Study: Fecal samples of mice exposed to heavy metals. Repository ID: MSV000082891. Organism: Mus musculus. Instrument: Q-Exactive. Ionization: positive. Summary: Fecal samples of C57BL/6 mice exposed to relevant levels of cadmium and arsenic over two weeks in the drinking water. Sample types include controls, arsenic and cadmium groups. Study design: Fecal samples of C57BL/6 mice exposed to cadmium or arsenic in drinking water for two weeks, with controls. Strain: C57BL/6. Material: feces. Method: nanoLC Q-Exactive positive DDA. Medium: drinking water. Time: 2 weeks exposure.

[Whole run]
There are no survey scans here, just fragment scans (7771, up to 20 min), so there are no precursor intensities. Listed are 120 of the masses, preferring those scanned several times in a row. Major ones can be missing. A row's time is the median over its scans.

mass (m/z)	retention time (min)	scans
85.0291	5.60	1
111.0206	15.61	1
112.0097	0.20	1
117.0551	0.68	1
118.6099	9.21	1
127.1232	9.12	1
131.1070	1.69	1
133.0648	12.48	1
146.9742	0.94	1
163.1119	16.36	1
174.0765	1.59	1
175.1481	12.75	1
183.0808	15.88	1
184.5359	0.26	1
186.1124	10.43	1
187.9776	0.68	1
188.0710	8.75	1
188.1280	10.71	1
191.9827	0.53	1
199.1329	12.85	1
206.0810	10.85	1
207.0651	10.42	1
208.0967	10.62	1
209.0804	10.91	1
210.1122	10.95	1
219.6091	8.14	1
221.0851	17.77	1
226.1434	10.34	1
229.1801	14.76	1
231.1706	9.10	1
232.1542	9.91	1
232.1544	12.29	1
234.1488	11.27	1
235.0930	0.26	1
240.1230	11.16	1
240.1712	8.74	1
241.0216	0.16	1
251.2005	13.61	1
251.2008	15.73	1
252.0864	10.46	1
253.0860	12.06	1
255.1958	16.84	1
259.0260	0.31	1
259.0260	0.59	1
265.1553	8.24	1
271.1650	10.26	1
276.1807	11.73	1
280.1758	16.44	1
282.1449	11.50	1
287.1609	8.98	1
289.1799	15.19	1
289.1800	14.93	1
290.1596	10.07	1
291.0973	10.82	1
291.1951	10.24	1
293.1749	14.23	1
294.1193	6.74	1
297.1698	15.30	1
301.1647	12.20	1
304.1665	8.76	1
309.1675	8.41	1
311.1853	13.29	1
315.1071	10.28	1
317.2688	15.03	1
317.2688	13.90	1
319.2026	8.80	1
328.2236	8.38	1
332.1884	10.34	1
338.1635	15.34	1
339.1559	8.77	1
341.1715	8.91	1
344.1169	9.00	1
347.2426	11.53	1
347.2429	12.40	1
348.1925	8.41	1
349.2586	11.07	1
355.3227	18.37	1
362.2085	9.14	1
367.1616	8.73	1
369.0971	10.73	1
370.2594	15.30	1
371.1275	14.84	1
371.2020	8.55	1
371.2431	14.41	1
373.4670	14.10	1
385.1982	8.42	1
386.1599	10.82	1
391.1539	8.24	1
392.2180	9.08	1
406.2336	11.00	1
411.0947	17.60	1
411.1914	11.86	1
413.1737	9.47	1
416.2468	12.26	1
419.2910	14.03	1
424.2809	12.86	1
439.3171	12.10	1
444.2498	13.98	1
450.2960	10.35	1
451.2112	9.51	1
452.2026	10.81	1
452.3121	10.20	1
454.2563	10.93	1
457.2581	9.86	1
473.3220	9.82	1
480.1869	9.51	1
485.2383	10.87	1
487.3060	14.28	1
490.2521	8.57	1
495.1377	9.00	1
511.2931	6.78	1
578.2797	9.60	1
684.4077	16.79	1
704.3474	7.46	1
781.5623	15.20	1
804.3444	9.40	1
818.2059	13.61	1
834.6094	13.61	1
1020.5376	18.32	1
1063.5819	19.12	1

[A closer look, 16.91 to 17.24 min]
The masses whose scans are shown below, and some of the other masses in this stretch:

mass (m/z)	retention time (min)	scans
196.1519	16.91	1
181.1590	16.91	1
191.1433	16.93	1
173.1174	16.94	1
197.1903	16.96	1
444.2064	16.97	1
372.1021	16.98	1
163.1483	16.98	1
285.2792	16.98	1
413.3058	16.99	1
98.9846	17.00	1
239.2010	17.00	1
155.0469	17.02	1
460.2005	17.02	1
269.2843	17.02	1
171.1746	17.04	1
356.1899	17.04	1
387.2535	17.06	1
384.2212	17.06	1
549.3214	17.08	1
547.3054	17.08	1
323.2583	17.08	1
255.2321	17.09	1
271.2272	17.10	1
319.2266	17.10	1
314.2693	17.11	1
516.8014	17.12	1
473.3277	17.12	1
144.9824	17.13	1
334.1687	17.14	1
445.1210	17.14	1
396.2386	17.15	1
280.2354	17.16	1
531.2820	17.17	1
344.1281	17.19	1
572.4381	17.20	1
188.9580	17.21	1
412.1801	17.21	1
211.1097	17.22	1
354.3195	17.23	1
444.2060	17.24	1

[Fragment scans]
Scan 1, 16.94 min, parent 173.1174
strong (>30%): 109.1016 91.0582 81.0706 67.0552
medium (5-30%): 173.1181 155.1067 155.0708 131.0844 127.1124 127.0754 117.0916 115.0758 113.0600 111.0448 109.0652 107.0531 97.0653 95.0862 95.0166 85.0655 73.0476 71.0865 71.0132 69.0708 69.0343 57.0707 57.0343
C9H17O3+; most likely C9H16O3 as [M+H]+. No structure assigned.
Peak formulas, by exact mass: 57.0343 C3H5O+ (C6H12O2 lost); 57.0707 C4H9+ (C5H8O3 lost); 67.0552 C5H7+ (C4H10O3 lost); 69.0343 C4H5O+ (C5H12O2 lost); 69.0708 C5H9+ (C4H8O3 lost); 71.0132 C3H3O2+ (C6H14O lost); 71.0865 C5H11+ (C4H6O3 lost); 81.0706 C6H9+ (C3H8O3 lost); 85.0655 C5H9O+ (C4H8O2 lost); 95.0862 C7H11+ (C2H6O3 lost); 97.0653 C6H9O+ (C3H8O2 lost); 109.0652 C7H9O+; 109.1016 C8H13+ (CH2O2 + H2O lost); 111.0448 C6H7O2+; 113.0600 C6H9O2+ (C3H8O lost); 115.0758 C6H11O2+ (C3H6O lost); 117.0916 C6H13O2+ (C3H4O lost); 127.0754 C7H11O2+ (C2H6O lost); 127.1124 C8H15O+ (CH2O2 lost); 155.1067 C9H15O2+ (H2O lost); 173.1181 precursor

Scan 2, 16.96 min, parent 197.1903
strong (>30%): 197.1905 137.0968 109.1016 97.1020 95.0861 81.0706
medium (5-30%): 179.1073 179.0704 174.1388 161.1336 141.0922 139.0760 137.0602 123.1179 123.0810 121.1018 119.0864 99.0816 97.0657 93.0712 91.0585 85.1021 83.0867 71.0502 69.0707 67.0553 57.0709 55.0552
Ion formula C13H25O+; adduct and structure open. Possibly formed in the source.
Peak formulas, by exact mass: 55.0552 C4H7+ (C9H18O lost); 57.0709 C4H9+ (C9H16O lost); 67.0553 C5H7+ (C8H18O lost); 69.0707 C5H9+ (C8H16O lost); 71.0502 C4H7O+ (C9H18 lost); 81.0706 C6H9+ (C7H16O lost); 83.0867 C6H11+ (C7H14O lost); 85.1021 C6H13+ (C7H12O lost); 93.0712 C7H9+; 95.0861 C7H11+ (C6H14O lost); 97.0657 C6H9O+ (C7H16 lost); 97.1020 C7H13+ (C6H12O lost); 99.0816 C6H11O+ (C7H14 lost); 109.1016 C8H13+ (C5H12O lost); 123.1179 C9H15+ (C4H10O lost); 197.1905 precursor

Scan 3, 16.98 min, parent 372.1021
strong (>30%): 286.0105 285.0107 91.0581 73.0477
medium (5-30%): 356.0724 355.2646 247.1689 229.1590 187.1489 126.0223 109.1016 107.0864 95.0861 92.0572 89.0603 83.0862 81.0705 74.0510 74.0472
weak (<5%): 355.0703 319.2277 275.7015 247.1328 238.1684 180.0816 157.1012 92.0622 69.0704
Reads as metal adduct ion.

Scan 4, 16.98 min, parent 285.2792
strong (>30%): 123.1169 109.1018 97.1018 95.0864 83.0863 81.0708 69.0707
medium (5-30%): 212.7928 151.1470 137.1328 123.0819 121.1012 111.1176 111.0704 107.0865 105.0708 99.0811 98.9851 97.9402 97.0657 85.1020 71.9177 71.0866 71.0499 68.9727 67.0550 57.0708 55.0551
Ion formula C18H37O2+; adduct and structure open.
Peak formulas, by exact mass: 55.0551 C4H7+; 57.0708 C4H9+; 67.0550 C5H7+; 69.0707 C5H9+; 71.0499 C4H7O+; 71.0866 C5H11+; 81.0708 C6H9+; 83.0863 C6H11+; 85.1020 C6H13+; 95.0864 C7H11+; 97.0657 C6H9O+; 97.1018 C7H13+ (C11H24O2 lost); 99.0811 C6H11O+ (C12H26O lost); 107.0865 C8H11+; 109.1018 C8H13+; 111.1176 C8H15+ (C10H22O2 lost); 121.1012 C9H13+; 123.1169 C9H15+; 137.1328 C10H17+

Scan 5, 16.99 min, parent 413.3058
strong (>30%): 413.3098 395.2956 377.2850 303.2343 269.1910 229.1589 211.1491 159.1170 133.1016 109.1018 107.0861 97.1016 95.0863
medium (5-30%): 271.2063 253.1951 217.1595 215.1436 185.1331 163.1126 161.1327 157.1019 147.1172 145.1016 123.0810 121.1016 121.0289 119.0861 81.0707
Ion formula C27H41O3+; adduct and structure open.
Candidates, with the chance of each: Calcipotriol, C=C1C(=CC=C2CCCC3(C)C2CCC3C(C)C=CC(O)C2CC2)CC(O)CC1O as [M+H]+, p=17%; CC(CCCC(C)C1CCC2C3=CCC4=CC(=O)CCC4(C)C3CCC21C)C(=O)O as [M+H]+, p=7%; 3,7-Dioxo-5alpha-cholestan-26-oic acid, CC(CCCC(C)C1CCC2C3C(=O)CC4CC(=O)CCC4(C)C3CCC12C)C(=O)O as [M+H-H2O]+, p=6%; none of these, p=70%
Peak formulas, by exact mass: 81.0707 C6H9+; 95.0863 C7H11+; 97.1016 C7H13+; 107.0861 C8H11+; 109.1018 C8H13+; 119.0861 C9H11+; 121.0289 C7H5O2+; 121.1016 C9H13+; 123.0810 C8H11O+; 133.1016 C10H13+; 145.1016 C11H13+; 147.1172 C11H15+; 157.1019 C12H13+; 159.1170 C12H15+; 161.1327 C12H17+; 163.1126 C11H15O+; 185.1331 C14H17+; 211.1491 C16H19+; 215.1436 C15H19O+ (C12H22O2 lost); 217.1595 C15H21O+ (C12H20O2 lost); 229.1589 C16H21O+ (C11H20O2 lost); 253.1951 C19H25+ (C8H16O3 lost); 269.1910 C19H25O+ (C8H16O2 lost); 271.2063 C19H27O+ (C8H14O2 lost); 303.2343 C20H31O2+ (C7H10O lost); 377.2850 C27H37O+ (2 H2O lost); 395.2956 C27H39O2+ (H2O lost); 413.3098 precursor

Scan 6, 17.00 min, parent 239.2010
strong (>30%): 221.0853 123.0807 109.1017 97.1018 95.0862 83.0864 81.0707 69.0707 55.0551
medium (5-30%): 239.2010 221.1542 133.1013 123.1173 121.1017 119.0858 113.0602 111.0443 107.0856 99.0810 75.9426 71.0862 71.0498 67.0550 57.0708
C15H27O2+; most likely C15H26O2 as [M+H]+. No structure assigned.
Peak formulas, by exact mass: 55.0551 C4H7+ (C11H20O2 lost); 57.0708 C4H9+ (C11H18O2 lost); 67.0550 C5H7+ (C10H20O2 lost); 69.0707 C5H9+ (C10H18O2 lost); 71.0498 C4H7O+ (C11H20O lost); 71.0862 C5H11+ (C10H16O2 lost); 81.0707 C6H9+ (C9H18O2 lost); 83.0864 C6H11+ (C9H16O2 lost); 95.0862 C7H11+ (C8H16O2 lost); 97.1018 C7H13+ (C8H14O2 lost); 99.0810 C6H11O+ (C9H16O lost); 107.0856 C8H11+ (C7H16O2 lost); 109.1017 C8H13+ (C7H14O2 lost); 111.0443 C6H7O2+ (C9H20 lost); 113.0602 C6H9O2+ (C9H18 lost); 119.0858 C9H11+; 121.1017 C9H13+ (C6H14O2 lost); 123.0807 C8H11O+ (C7H16O lost); 123.1173 C9H15+ (C6H12O2 lost); 239.2010 precursor

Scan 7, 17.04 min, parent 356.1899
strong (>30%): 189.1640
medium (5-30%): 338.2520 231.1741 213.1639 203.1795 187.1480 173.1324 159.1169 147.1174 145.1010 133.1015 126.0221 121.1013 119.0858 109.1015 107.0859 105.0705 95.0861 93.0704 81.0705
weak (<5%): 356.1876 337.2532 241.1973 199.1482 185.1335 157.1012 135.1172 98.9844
Ion formula probably C18H30NO4S+.
Peak formulas, by exact mass: 81.0705 C6H9+; 93.0704 C7H9+; 95.0861 C7H11+; 105.0705 C8H9+; 107.0859 C8H11+; 109.1015 C8H13+; 119.0858 C9H11+; 121.1013 C9H13+; 126.0221 C2H8NO3S+; 133.1015 C10H13+; 135.1172 C10H15+; 145.1010 C11H13+; 147.1174 C11H15+; 157.1012 C12H13+; 159.1169 C12H15+ (C6H15NO4S lost); 173.1324 C13H17+ (C5H13NO4S lost); 185.1335 C14H17+; 187.1480 C14H19+ (C4H11NO4S lost); 189.1640 C14H21+ (C4H9NO4S lost); 199.1482 C15H19+; 203.1795 C15H23+ (C3H7NO4S lost); 213.1639 C16H21+; 231.1741 C16H23O+ (C2H7NO3S lost); 356.1876 precursor

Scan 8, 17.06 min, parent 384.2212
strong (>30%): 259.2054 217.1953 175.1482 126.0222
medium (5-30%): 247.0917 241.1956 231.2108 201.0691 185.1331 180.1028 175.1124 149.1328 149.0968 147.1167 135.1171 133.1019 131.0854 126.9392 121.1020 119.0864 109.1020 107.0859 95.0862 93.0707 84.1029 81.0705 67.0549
Tentatively the lipid FA 18:4 amide of taurine (C20H33NO4S, [M+H]+).
Peak formulas, by exact mass: 67.0549 C5H7+; 81.0705 C6H9+; 93.0707 C7H9+; 95.0862 C7H11+; 107.0859 C8H11+; 109.1020 C8H13+; 119.0864 C9H11+; 121.1020 C9H13+; 126.0222 C2H8NO3S+; 131.0854 C10H11+; 133.1019 C10H13+; 135.1171 C10H15+; 147.1167 C11H15+; 149.0968 C10H13O+; 149.1328 C11H17+; 175.1124 C12H15O+; 175.1482 C13H19+; 180.1028 C10H14NO2+; 185.1331 C14H17+; 217.1953 C16H25+ (C4H9NO4S lost); 231.2108 C17H27+ (C3H7NO4S lost); 241.1956 C18H25+; 259.2054 C18H27O+ (C2H7NO3S lost)

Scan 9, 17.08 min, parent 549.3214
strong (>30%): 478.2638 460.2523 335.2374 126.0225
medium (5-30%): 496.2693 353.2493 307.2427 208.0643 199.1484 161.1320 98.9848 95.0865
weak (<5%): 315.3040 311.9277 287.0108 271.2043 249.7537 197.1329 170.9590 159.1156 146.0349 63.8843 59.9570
C26H49N2O8S+; most likely C26H45NO8S as [M+NH4]+. No structure assigned.
Candidates for C26H45NO8S [M+NH4]+, with the chance of each: CC(CC(O)C(=O)NCCS(=O)(=O)O)C1CCC2C3C(O)CC4CC(O)CCC4(C)C3CC(O)C12C, p=27%; CC(CC(O)C(=O)NCCS(=O)(=O)O)C1CC(O)C2C3C(O)CC4CC(O)CCC4(C)C3CCC12C, p=6%; none of these, p=67%
Peak formulas, by exact mass: 95.0865 C7H11+; 126.0225 C2H8NO3S+; 197.1329 C15H17+; 199.1484 C15H19+; 208.0643 C7H14NO4S+; 271.2043 C14H27N2O3+; 315.3040 C23H39+; 460.2523 C26H38NO4S+; 478.2638 C26H40NO5S+

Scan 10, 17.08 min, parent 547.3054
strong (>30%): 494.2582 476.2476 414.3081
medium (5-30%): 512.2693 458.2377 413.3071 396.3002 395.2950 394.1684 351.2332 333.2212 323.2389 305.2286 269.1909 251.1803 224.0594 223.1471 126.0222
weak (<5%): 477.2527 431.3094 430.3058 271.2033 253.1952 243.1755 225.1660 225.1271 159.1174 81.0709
C26H47N2O8S+; most likely C26H43NO8S as [M+NH4]+. No structure assigned. Likely class: Steroids and steroid derivatives.
Peak formulas, by exact mass: 126.0222 C2H8NO3S+; 223.1471 C9H23N2O2S+; 224.0594 C7H14NO5S+; 243.1755 C17H23O+; 269.1909 C19H25O+; 395.2950 C19H43N2O4S+ (C7H4O4 lost); 396.3002 C22H40N2O4+•; 458.2377 C26H36NO4S+; 476.2476 C26H38NO5S+; 494.2582 C26H40NO6S+ (2 H2O + NH3 lost); 512.2693 C26H42NO7S+ (H2O + NH3 lost)

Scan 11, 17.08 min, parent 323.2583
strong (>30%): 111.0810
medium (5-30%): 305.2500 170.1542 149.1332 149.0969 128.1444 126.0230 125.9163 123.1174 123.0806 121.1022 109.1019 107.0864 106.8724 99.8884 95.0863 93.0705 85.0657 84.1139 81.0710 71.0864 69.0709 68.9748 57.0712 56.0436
Ion formula C20H35O3+; adduct and structure open.
Peak formulas, by exact mass: 69.0709 C5H9+; 71.0864 C5H11+; 81.0710 C6H9+; 85.0657 C5H9O+; 93.0705 C7H9+; 95.0863 C7H11+; 107.0864 C8H11+; 109.1019 C8H13+; 111.0810 C7H11O+; 121.1022 C9H13+; 123.0806 C8H11O+; 123.1174 C9H15+; 149.0969 C10H13O+ (C10H22O2 lost); 149.1332 C11H17+ (C9H18O3 lost); 305.2500 C20H33O2+ (H2O lost)

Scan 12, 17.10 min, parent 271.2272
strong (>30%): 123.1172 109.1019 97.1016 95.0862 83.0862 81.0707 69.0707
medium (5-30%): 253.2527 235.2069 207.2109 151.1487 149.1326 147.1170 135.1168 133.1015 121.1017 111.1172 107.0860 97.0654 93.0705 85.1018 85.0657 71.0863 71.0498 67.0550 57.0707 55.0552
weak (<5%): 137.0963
Ion formula C16H31O3+; adduct and structure open.
Peak formulas, by exact mass: 55.0552 C4H7+; 57.0707 C4H9+; 67.0550 C5H7+; 69.0707 C5H9+; 71.0498 C4H7O+; 71.0863 C5H11+; 81.0707 C6H9+ (C10H22O3 lost); 83.0862 C6H11+ (C10H20O3 lost); 85.0657 C5H9O+ (C11H22O2 lost); 85.1018 C6H13+ (C10H18O3 lost); 93.0705 C7H9+; 95.0862 C7H11+ (C9H20O3 lost); 97.0654 C6H9O+ (C10H22O2 lost); 97.1016 C7H13+ (C9H18O3 lost); 107.0860 C8H11+; 109.1019 C8H13+ (C8H18O3 lost); 111.1172 C8H15+ (C8H16O3 lost); 121.1017 C9H13+; 123.1172 C9H15+ (C7H16O3 lost); 133.1015 C10H13+; 135.1168 C10H15+; 137.0963 C9H13O+; 147.1170 C11H15+; 149.1326 C11H17+; 151.1487 C11H19+ (C5H12O3 lost); 207.2109 C15H27+ (CH2O2 + H2O lost); 235.2069 C16H27O+ (2 H2O lost)

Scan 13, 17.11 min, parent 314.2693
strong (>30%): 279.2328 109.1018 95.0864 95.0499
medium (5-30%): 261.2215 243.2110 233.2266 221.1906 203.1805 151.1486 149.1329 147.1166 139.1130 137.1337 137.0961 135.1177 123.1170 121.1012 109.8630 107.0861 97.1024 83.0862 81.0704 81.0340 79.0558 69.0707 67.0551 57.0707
C18H36NO3+; most likely C18H32O3 as [M+NH4]+. No structure assigned.
Peak formulas, by exact mass: 57.0707 C4H9+; 67.0551 C5H7+; 69.0707 C5H9+; 81.0340 C5H5O+; 81.0704 C6H9+; 83.0862 C6H11+; 95.0499 C6H7O+; 95.0864 C7H11+; 97.1024 C7H13+; 107.0861 C8H11+; 109.1018 C8H13+; 121.1012 C9H13+; 123.1170 C9H15+ (C9H21NO3 lost); 135.1177 C10H15+; 137.0961 C9H13O+; 137.1337 C10H17+ (C8H19NO3 lost); 139.1130 C9H15O+ (C9H21NO2 lost); 147.1166 C11H15+; 149.1329 C11H17+; 151.1486 C11H19+ (C7H17NO3 lost); 203.1805 C15H23+; 221.1906 C15H25O+; 233.2266 C17H29+; 243.2110 C18H27+; 261.2215 C18H29O+ (2 H2O + NH3 lost); 279.2328 C18H31O2+ (H2O + NH3 lost)

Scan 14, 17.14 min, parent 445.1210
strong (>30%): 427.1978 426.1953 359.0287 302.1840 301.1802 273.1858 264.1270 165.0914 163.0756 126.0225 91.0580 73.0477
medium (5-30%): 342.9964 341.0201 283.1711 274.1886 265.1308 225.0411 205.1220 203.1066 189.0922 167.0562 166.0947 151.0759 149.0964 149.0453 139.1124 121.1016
Reads as metal adduct ion.

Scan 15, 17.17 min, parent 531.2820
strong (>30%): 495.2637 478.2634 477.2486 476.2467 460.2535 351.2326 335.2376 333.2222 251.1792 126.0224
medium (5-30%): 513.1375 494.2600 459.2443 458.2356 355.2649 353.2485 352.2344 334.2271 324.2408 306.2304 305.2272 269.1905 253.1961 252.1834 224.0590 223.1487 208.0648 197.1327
Ion formula probably C26H44NO8S+. The selected precursor is its M+1 isotope peak.

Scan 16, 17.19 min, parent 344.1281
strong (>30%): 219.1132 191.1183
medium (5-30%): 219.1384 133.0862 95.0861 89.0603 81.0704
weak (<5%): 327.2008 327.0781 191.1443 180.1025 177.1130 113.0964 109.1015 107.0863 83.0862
Low-mass fragments fit 95.0861 C7H11+, 89.0603 C4H9O2+, 81.0704 C6H9+. Candidate ion formulas, none certain: C14H22N3O5S+ 0.22.

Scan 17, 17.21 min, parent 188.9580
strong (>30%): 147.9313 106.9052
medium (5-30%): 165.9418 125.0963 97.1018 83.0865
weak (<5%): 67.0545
Reads as inorganic or metal-containing ion.

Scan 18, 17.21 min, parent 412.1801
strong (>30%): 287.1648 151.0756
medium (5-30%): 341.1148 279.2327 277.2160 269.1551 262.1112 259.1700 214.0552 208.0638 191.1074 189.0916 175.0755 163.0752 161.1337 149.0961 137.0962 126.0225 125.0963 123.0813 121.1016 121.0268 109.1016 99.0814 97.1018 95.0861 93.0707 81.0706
Low-mass fragments fit 161.1337 C12H17+, 123.0813 C8H11O+, 121.1016 C9H13+, 109.1016 C8H13+, 99.0814 C6H11O+, 97.1018 C7H13+, 95.0861 C7H11+, 93.0707 C7H9+, 81.0706 C6H9+. Candidate ion formulas, none certain: C20H30NO6S+ 0.38.

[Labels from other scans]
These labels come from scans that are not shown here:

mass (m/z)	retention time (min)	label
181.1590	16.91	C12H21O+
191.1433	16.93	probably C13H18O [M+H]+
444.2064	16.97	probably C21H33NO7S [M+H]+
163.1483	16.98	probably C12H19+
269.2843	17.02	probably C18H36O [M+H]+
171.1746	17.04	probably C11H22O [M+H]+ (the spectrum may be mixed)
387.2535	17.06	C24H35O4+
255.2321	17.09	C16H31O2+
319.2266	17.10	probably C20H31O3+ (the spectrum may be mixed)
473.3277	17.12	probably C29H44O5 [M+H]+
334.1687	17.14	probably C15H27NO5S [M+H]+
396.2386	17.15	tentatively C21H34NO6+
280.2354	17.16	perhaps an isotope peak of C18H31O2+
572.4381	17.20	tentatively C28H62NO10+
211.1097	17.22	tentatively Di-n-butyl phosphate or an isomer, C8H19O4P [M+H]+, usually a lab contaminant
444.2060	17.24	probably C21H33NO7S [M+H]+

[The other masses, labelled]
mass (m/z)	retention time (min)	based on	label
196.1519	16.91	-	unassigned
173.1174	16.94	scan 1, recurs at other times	probably C9H16O3 [M+H]+ (perhaps background, or a peak's tail)
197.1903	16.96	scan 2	C13H25O+
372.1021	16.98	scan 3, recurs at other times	probably a metal adduct ion (perhaps background, or a peak's tail)
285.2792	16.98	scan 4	C18H37O2+
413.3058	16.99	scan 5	C27H41O3+
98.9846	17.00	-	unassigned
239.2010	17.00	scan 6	probably C15H26O2 [M+H]+
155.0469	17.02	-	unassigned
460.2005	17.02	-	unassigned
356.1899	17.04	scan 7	tentatively C18H30NO4S+
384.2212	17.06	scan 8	tentatively FA 18:4 amide of taurine, C20H33NO4S [M+H]+
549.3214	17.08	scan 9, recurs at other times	probably C26H45NO8S [M+NH4]+ (perhaps background, or a peak's tail)
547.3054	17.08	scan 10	probably C26H43NO8S [M+NH4]+
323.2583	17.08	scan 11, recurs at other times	C20H35O3+ (perhaps background, or a peak's tail)
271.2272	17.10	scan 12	C16H31O3+
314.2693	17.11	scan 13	probably C18H32O3 [M+NH4]+
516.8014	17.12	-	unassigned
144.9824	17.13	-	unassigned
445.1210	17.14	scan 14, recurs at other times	probably a metal adduct ion (perhaps background, or a peak's tail)
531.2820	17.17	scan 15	perhaps an isotope peak of C26H44NO8S+
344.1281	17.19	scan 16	unassigned
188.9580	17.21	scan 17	probably an inorganic or metal-containing ion
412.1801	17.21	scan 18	unassigned
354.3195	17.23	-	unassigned